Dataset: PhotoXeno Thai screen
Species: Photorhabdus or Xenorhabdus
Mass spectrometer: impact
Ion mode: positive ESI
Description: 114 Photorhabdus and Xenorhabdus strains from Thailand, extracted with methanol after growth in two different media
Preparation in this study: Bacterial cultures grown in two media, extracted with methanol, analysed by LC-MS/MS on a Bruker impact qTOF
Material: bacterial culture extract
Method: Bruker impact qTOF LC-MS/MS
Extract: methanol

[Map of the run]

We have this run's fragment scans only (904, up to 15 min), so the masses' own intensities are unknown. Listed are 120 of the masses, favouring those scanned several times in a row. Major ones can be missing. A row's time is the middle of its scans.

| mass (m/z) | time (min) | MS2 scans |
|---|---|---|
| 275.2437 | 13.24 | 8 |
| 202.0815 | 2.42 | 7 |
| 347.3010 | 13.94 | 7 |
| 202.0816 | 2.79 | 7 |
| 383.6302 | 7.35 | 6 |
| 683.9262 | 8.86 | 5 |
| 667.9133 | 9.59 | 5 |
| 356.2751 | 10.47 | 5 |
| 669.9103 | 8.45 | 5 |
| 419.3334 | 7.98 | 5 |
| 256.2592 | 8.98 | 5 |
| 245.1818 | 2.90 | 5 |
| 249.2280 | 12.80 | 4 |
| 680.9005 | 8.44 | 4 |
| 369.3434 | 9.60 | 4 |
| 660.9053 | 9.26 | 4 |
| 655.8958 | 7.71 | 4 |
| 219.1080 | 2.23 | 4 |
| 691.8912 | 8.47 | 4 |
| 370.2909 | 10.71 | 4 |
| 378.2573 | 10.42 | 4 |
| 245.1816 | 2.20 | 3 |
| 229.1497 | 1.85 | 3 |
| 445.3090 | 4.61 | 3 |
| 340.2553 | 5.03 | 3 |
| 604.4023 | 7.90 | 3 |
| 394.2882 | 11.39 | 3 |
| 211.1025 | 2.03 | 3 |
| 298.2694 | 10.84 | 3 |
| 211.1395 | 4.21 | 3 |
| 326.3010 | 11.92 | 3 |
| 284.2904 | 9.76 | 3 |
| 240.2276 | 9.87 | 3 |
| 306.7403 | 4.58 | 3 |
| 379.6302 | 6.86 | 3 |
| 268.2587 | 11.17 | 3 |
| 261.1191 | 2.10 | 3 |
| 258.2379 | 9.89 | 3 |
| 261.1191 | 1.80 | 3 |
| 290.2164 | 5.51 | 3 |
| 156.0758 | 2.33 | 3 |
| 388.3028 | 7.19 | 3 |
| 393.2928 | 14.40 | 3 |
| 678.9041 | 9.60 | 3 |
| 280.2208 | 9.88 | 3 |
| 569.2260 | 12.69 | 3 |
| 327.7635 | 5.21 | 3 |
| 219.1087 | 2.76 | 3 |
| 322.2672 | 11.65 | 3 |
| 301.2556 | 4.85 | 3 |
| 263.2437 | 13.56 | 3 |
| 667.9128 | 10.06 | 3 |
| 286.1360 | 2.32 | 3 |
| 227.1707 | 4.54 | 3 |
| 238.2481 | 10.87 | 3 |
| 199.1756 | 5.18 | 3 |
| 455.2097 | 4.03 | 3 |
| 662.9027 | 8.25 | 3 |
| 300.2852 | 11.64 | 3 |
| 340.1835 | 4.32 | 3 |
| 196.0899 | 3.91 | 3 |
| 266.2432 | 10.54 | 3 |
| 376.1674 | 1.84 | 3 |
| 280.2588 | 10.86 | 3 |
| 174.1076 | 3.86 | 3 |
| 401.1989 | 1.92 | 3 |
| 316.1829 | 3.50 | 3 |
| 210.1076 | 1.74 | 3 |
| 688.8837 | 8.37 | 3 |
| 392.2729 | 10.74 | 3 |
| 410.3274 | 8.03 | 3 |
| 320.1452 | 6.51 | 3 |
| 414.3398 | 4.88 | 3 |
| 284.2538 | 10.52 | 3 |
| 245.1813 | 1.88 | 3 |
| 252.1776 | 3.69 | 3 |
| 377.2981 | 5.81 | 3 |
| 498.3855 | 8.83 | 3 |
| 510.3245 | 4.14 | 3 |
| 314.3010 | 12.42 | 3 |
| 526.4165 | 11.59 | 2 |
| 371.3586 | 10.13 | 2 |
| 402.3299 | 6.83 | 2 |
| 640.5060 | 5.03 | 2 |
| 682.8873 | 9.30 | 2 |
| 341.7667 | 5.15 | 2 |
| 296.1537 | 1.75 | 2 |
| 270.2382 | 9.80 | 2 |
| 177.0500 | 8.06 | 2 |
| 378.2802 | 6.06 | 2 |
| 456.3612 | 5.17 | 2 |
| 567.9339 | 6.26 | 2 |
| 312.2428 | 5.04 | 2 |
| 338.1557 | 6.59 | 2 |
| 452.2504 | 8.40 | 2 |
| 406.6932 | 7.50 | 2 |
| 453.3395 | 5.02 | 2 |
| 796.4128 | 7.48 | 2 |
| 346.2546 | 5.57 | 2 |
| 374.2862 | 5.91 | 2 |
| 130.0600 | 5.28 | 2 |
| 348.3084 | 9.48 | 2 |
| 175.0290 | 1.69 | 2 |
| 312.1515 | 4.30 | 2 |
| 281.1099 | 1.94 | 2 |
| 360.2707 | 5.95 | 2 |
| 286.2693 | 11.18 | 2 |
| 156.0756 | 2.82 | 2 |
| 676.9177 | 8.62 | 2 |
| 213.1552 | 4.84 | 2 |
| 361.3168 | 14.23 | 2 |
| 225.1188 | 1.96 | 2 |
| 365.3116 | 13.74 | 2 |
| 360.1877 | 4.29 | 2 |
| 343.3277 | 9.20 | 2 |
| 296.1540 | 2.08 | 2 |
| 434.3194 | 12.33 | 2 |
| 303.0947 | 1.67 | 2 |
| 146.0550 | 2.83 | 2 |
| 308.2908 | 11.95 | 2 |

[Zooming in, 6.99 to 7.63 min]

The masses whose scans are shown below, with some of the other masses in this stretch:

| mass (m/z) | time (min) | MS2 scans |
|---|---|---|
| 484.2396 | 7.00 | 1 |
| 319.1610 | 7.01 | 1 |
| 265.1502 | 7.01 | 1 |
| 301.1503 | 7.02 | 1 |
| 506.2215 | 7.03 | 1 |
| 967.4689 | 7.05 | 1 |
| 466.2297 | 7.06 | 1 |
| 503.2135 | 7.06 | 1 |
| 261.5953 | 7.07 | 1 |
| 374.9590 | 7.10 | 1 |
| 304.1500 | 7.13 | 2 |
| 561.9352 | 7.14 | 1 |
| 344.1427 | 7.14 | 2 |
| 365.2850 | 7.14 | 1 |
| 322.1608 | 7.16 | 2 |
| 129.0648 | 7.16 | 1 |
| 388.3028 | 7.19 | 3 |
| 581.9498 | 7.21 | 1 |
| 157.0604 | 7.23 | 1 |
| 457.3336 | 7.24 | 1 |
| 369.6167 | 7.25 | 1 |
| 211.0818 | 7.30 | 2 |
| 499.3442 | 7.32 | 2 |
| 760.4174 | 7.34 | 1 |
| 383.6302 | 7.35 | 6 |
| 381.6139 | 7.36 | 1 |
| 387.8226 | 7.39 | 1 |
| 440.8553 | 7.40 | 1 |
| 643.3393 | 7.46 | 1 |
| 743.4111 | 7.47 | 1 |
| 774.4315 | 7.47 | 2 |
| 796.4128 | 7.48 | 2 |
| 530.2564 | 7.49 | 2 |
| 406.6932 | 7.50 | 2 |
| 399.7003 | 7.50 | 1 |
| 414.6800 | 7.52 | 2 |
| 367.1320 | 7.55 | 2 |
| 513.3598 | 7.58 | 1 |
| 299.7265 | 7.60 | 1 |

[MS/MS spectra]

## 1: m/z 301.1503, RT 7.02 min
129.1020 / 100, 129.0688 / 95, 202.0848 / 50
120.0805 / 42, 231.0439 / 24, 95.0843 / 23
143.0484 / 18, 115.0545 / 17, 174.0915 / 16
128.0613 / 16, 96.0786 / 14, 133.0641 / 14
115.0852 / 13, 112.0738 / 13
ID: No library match. Ranked ion formulas (unconfirmed): C17H21N2O3+, score 0.08. Fragments with one fitting formula: 115.0852 C5H11N2O+.

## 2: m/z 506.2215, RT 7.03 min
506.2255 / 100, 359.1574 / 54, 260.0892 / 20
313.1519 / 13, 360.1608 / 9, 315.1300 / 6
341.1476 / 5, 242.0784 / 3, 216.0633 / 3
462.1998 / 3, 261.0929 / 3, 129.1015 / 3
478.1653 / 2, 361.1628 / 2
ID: C26H33N3NaO6+; most likely C26H33N3O6 as [M+Na]+. No structure assigned. Another ion of the same compound would help confirm this.

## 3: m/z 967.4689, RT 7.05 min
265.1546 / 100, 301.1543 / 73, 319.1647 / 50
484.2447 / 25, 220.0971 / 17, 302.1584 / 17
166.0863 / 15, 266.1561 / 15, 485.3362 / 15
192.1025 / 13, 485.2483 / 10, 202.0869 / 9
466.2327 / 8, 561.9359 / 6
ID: Comes out with scan 2, and the two masses fit one molecule, C26H33N3O6, as [M+Na]+ there and [2M+H]+ here. That would make the ion C52H67N6O12+.
Assigned peaks:
166.0863 = C9H12NO2+
192.1025 = C11H14NO2+
202.0869 = C12H12NO2+
220.0971 = C12H14NO3+

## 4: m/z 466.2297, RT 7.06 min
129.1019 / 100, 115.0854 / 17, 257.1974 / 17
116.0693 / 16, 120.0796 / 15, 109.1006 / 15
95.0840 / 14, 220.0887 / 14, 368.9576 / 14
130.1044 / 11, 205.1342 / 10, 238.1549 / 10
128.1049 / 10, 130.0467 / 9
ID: The ion is C26H32N3O5+. Another ion of the same compound would help confirm this.
Assigned peaks:
95.0840 = C7H11+
109.1006 = C8H13+
115.0854 = C5H11N2O+
116.0693 = C5H10NO2+
120.0796 = C8H10N+
128.1049 = C7H14NO+
205.1342 = C12H17N2O+

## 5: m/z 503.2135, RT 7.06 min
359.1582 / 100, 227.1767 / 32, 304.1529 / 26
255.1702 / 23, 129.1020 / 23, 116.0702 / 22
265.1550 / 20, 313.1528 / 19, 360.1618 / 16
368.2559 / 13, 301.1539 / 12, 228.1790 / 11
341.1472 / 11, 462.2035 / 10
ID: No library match. No confident formula. Fragments with one fitting formula: 116.0702 C5H10NO2+.

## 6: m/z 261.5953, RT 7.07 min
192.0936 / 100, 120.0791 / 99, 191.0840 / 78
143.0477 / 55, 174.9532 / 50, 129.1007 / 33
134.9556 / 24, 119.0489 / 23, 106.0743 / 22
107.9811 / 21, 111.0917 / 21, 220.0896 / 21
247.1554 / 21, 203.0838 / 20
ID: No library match. No confident formula.

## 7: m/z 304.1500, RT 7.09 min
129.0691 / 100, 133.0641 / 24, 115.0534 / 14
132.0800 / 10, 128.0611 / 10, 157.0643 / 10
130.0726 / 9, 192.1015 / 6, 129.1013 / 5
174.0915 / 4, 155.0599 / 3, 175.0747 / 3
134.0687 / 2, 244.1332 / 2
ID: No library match. No confident formula.

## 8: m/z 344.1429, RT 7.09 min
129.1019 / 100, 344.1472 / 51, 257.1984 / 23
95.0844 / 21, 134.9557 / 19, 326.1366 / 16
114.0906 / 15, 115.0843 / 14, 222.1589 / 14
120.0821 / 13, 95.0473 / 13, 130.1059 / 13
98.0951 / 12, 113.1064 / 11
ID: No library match. Ranked ion formulas (unconfirmed): C14H22N3O7+, score 0.09. Fragments with one fitting formula: 115.0843 C5H11N2O+, 113.1064 C6H13N2+, 98.0951 C6H12N+.

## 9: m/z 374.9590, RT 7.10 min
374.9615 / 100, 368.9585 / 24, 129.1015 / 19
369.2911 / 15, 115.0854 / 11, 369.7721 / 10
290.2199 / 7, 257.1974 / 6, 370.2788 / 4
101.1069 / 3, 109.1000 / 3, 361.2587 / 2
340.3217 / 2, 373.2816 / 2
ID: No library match. No confident formula. Fragments with one fitting formula: 115.0854 C5H11N2O+, 101.1069 C5H13N2+.

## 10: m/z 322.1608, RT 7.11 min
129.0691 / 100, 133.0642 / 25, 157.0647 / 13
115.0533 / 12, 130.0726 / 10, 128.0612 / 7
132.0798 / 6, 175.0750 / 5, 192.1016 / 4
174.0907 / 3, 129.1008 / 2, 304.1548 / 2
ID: Tentative composition C15H25NNaO5+. Another ion of the same compound would help confirm this.
Assigned peaks:
115.0533 = C9H7+
129.0691 = C10H9+
132.0798 = C9H10N+
133.0642 = C9H9O+
157.0647 = C11H9O+
175.0750 = C11H11O2+
192.1016 = C11H14NO2+

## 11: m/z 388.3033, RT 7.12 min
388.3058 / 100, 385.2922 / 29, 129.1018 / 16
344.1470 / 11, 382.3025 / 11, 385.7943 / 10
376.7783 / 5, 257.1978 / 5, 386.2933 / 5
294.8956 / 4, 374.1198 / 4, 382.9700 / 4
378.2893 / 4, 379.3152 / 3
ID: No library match. No confident formula.

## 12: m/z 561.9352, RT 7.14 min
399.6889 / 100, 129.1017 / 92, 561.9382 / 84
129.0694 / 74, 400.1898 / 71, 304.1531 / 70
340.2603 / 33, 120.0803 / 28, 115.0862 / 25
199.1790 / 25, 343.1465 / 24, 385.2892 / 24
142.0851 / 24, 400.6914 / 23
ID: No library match. No confident formula. Fragments with one fitting formula: 115.0862 C5H11N2O+.

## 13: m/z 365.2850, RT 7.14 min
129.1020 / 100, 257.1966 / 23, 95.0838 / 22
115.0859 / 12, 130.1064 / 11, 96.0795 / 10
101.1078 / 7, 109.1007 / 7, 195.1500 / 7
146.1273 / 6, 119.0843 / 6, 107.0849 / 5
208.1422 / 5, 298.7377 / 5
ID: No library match. No confident formula. Fragments with one fitting formula: 146.1273 C6H16N3O+, 115.0859 C5H11N2O+, 101.1078 C5H13N2+.

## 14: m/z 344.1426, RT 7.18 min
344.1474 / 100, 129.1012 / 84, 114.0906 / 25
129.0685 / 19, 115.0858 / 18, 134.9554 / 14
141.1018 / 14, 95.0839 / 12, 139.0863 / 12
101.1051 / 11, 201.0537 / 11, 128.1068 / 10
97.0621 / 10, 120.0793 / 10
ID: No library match. Ranked ion formulas (unconfirmed): C14H22N3O7+, score 0.17; C18H22N3O2S+, score 0.08. Fragments with one fitting formula: 115.0858 C5H11N2O+, 101.1051 C5H13N2+.

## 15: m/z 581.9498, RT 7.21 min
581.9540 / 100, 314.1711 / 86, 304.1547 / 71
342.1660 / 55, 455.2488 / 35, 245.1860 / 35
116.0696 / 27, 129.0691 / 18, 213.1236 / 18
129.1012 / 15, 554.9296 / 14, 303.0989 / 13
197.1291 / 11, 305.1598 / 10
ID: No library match. No confident formula. Fragments with one fitting formula: 116.0696 C5H10NO2+.

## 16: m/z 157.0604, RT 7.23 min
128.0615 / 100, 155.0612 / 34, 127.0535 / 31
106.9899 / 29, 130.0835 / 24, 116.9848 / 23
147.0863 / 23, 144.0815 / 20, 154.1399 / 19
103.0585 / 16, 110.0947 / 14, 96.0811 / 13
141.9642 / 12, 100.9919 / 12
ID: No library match. No confident formula.

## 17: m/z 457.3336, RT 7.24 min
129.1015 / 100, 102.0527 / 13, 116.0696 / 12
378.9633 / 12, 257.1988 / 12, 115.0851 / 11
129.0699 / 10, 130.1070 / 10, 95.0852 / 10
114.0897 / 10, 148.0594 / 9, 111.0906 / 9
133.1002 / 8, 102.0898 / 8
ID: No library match. No confident formula. Fragments with one fitting formula: 116.0696 C5H10NO2+, 115.0851 C5H11N2O+, 102.0527 C4H8NO2+.

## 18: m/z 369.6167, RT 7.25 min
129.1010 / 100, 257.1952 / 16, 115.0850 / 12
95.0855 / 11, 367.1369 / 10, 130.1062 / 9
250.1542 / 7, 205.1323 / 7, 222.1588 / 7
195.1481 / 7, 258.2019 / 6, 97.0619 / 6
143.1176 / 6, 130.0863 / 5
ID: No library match. No confident formula. Fragments with one fitting formula: 115.0850 C5H11N2O+, 95.0855 C7H11+.

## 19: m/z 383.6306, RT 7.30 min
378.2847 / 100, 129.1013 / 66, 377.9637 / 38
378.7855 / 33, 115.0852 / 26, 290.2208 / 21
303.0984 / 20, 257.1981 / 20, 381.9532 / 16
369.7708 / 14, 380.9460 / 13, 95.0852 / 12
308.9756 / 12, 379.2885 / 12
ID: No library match. No confident formula. Fragments with one fitting formula: 115.0852 C5H11N2O+.

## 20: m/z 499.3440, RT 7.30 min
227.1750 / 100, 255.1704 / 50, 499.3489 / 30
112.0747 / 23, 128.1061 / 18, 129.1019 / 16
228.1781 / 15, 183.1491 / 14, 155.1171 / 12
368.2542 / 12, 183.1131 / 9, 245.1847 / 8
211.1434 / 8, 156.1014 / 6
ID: Tentative composition C25H47N4O6+.
Assigned peaks:
112.0747 = C6H10NO+
128.1061 = C7H14NO+
155.1171 = C8H15N2O+
156.1014 = C8H14NO2+
183.1131 = C9H15N2O2+
183.1491 = C10H19N2O+
211.1434 = C11H19N2O2+
227.1750 = C12H23N2O2+
245.1847 = C12H25N2O3+
499.3489 = C25H47N4O6+ precursor

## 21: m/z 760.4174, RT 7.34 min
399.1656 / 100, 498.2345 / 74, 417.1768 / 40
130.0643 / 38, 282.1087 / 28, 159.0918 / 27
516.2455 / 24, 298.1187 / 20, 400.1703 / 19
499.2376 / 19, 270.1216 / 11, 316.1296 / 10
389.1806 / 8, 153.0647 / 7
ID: Tentative composition C37H58N7O10+. This scan alone may not settle the call.
Assigned peaks:
130.0643 = C9H8N+
153.0647 = C7H9N2O2+
159.0918 = C10H11N2+
270.1216 = C15H16N3O2+
516.2455 = C25H34N5O7+

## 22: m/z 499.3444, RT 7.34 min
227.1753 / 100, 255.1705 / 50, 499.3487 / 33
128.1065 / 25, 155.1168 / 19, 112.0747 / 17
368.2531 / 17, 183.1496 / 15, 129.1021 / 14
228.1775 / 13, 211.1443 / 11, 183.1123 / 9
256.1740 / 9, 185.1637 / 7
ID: Tentative composition C25H47N4O6+.
Assigned peaks:
112.0747 = C6H10NO+
128.1065 = C7H14NO+
155.1168 = C8H15N2O+
183.1123 = C9H15N2O2+
183.1496 = C10H19N2O+
185.1637 = C10H21N2O+
211.1443 = C11H19N2O2+
227.1753 = C12H23N2O2+
499.3487 = C25H47N4O6+ precursor

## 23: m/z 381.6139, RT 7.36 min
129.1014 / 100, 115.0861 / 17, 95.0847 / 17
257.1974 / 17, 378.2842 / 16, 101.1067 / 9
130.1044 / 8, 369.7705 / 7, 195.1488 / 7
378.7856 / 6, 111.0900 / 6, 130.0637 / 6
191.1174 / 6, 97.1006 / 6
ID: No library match. No confident formula. Fragments with one fitting formula: 115.0861 C5H11N2O+, 101.1067 C5H13N2+, 97.1006 C7H13+.

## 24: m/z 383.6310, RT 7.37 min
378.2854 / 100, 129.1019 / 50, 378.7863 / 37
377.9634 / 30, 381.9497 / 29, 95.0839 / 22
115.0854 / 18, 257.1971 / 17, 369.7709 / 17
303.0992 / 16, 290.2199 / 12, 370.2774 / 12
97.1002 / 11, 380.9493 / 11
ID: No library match. No confident formula. Fragments with one fitting formula: 115.0854 C5H11N2O+, 97.1002 C7H13+.

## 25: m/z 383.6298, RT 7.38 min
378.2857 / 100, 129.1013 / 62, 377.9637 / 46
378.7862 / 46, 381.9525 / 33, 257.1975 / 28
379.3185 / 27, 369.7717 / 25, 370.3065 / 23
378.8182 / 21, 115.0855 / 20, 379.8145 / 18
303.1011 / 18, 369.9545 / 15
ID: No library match. No confident formula. Fragments with one fitting formula: 115.0855 C5H11N2O+.

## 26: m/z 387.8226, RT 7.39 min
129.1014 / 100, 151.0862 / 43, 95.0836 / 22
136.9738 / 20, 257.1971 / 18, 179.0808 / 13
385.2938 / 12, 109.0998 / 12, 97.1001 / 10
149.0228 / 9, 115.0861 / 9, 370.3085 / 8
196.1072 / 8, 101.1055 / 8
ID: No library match. No confident formula. Fragments with one fitting formula: 115.0861 C5H11N2O+, 101.1055 C5H13N2+, 97.1001 C7H13+.

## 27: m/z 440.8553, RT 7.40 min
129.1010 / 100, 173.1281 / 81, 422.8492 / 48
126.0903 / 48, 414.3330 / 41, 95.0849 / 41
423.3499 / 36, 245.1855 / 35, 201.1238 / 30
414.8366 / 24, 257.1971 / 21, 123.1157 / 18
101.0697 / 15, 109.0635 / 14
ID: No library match. No confident formula. Fragments with one fitting formula: 101.0697 C4H9N2O+.

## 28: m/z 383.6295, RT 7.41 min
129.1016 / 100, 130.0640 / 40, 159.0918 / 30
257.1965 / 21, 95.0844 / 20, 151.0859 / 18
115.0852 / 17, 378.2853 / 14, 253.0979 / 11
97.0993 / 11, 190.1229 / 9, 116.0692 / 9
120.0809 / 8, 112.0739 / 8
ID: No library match. No confident formula. Fragments with one fitting formula: 116.0692 C5H10NO2+, 115.0852 C5H11N2O+, 97.0993 C7H13+.

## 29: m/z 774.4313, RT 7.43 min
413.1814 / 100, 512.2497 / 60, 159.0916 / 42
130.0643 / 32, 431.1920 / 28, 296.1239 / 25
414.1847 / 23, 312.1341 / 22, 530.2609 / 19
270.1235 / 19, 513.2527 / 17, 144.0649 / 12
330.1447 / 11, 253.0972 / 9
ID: C38H60N7O10+; most likely C38H59N7O10 as [M+H]+. No structure assigned.
Assigned peaks:
130.0643 = C9H8N+
144.0649 = C6H10NO3+
159.0916 = C10H11N2+
530.2609 = C26H36N5O7+

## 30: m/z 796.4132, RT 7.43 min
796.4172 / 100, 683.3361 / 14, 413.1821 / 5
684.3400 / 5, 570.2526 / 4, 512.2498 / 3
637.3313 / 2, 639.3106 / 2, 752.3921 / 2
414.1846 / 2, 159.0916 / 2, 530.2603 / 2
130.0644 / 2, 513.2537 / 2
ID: Elutes with scan 29, and the two masses fit one molecule, C38H59N7O10, as [M+H]+ there and [M+Na]+ here. So this ion is probably C38H59N7NaO10+.
Assigned peaks:
130.0644 = C9H8N+
159.0916 = C10H11N2+
796.4172 = C38H59N7NaO10+ precursor

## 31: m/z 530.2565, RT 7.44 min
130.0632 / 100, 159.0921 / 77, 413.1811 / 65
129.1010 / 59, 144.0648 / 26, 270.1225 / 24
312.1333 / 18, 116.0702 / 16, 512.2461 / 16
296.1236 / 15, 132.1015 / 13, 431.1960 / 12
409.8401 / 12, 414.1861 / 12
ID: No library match. No confident formula. Precursor loses H2O to 512.2461. Fragments with one fitting formula: 116.0702 C5H10NO2+.

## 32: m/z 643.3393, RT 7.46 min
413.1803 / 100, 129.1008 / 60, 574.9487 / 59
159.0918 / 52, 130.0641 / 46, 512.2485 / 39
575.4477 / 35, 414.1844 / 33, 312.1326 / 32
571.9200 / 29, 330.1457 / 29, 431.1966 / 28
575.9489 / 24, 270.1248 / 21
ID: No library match. No confident formula.

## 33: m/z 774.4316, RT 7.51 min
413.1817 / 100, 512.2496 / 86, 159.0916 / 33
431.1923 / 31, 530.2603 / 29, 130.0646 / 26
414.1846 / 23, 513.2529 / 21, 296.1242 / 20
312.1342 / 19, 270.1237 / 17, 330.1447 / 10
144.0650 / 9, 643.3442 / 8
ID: C38H60N7O10+; most likely C38H59N7O10 as [M+H]+. No structure assigned.
Assigned peaks:
130.0646 = C9H8N+
144.0650 = C6H10NO3+
159.0916 = C10H11N2+
530.2603 = C26H36N5O7+

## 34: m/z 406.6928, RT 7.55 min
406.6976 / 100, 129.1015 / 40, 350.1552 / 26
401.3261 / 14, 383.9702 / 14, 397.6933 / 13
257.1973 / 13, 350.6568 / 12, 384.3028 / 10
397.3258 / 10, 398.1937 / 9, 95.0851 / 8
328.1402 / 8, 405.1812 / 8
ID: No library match. No confident formula.

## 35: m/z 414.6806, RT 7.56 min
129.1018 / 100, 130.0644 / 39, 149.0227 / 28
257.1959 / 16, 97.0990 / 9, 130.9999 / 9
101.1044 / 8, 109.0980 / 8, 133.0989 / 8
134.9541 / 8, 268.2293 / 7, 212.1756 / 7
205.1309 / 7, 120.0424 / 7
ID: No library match. No confident formula. Fragments with one fitting formula: 97.0990 C7H13+.

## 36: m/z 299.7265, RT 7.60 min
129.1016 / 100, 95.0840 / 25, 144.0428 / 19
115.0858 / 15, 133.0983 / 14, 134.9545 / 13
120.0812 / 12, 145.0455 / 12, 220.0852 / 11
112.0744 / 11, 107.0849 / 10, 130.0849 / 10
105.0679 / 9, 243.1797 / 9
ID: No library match. No confident formula.

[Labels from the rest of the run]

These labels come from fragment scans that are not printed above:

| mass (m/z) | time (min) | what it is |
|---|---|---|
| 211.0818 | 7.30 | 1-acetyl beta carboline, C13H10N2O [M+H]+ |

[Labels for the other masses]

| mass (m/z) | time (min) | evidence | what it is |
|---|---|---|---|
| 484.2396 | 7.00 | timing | probably [M+H]+ of the molecule that gives 506.2215 (C26H33N3O6) |
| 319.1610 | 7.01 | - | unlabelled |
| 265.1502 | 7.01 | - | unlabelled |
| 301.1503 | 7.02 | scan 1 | unlabelled |
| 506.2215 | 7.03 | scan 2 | probably C26H33N3O6 [M+Na]+ |
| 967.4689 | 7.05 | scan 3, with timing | probably [2M+H]+ of the molecule that gives 506.2215 (C26H33N3O6) |
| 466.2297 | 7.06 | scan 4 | probably C26H32N3O5+ |
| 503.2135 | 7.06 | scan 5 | unlabelled |
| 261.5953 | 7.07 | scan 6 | unlabelled |
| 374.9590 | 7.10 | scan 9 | unlabelled |
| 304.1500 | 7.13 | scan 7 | unlabelled |
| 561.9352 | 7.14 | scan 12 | unlabelled |
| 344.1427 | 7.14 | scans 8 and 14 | unlabelled |
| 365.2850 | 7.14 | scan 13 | unlabelled |
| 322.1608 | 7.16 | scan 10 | tentatively C15H25NNaO5+ |
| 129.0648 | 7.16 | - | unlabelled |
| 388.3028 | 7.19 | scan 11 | unlabelled |
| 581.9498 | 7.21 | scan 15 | unlabelled |
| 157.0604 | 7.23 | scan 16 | unlabelled |
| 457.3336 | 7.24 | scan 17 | unlabelled |
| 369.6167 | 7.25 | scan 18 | unlabelled |
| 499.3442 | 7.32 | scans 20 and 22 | tentatively C25H47N4O6+ |
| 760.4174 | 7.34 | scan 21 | tentatively C37H58N7O10+ |
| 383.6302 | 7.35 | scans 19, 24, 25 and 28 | unlabelled |
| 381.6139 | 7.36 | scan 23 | unlabelled |
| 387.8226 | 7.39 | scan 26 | unlabelled |
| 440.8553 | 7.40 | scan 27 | unlabelled |
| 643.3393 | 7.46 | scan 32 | unlabelled |
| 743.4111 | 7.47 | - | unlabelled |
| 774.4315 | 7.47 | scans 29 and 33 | probably C38H59N7O10 [M+H]+ |
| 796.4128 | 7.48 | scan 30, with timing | probably [M+Na]+ of the molecule that gives 774.4315 (C38H59N7O10) |
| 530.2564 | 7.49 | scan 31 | unlabelled |
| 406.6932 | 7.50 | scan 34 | unlabelled |
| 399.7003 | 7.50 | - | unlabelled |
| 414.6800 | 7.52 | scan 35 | unlabelled |
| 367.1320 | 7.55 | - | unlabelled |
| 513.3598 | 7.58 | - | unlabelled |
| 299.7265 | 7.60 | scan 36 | unlabelled |

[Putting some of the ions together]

- At 7.03 min, 3 masses probably come from one molecule, C26H33N3O6: 506.2215 [M+Na]+, 484.2396 [M+H]+ and 967.4689 [2M+H]+.
- At 7.47 min, 2 masses probably come from one molecule, C38H59N7O10: 774.4315 [M+H]+ and 796.4128 [M+Na]+.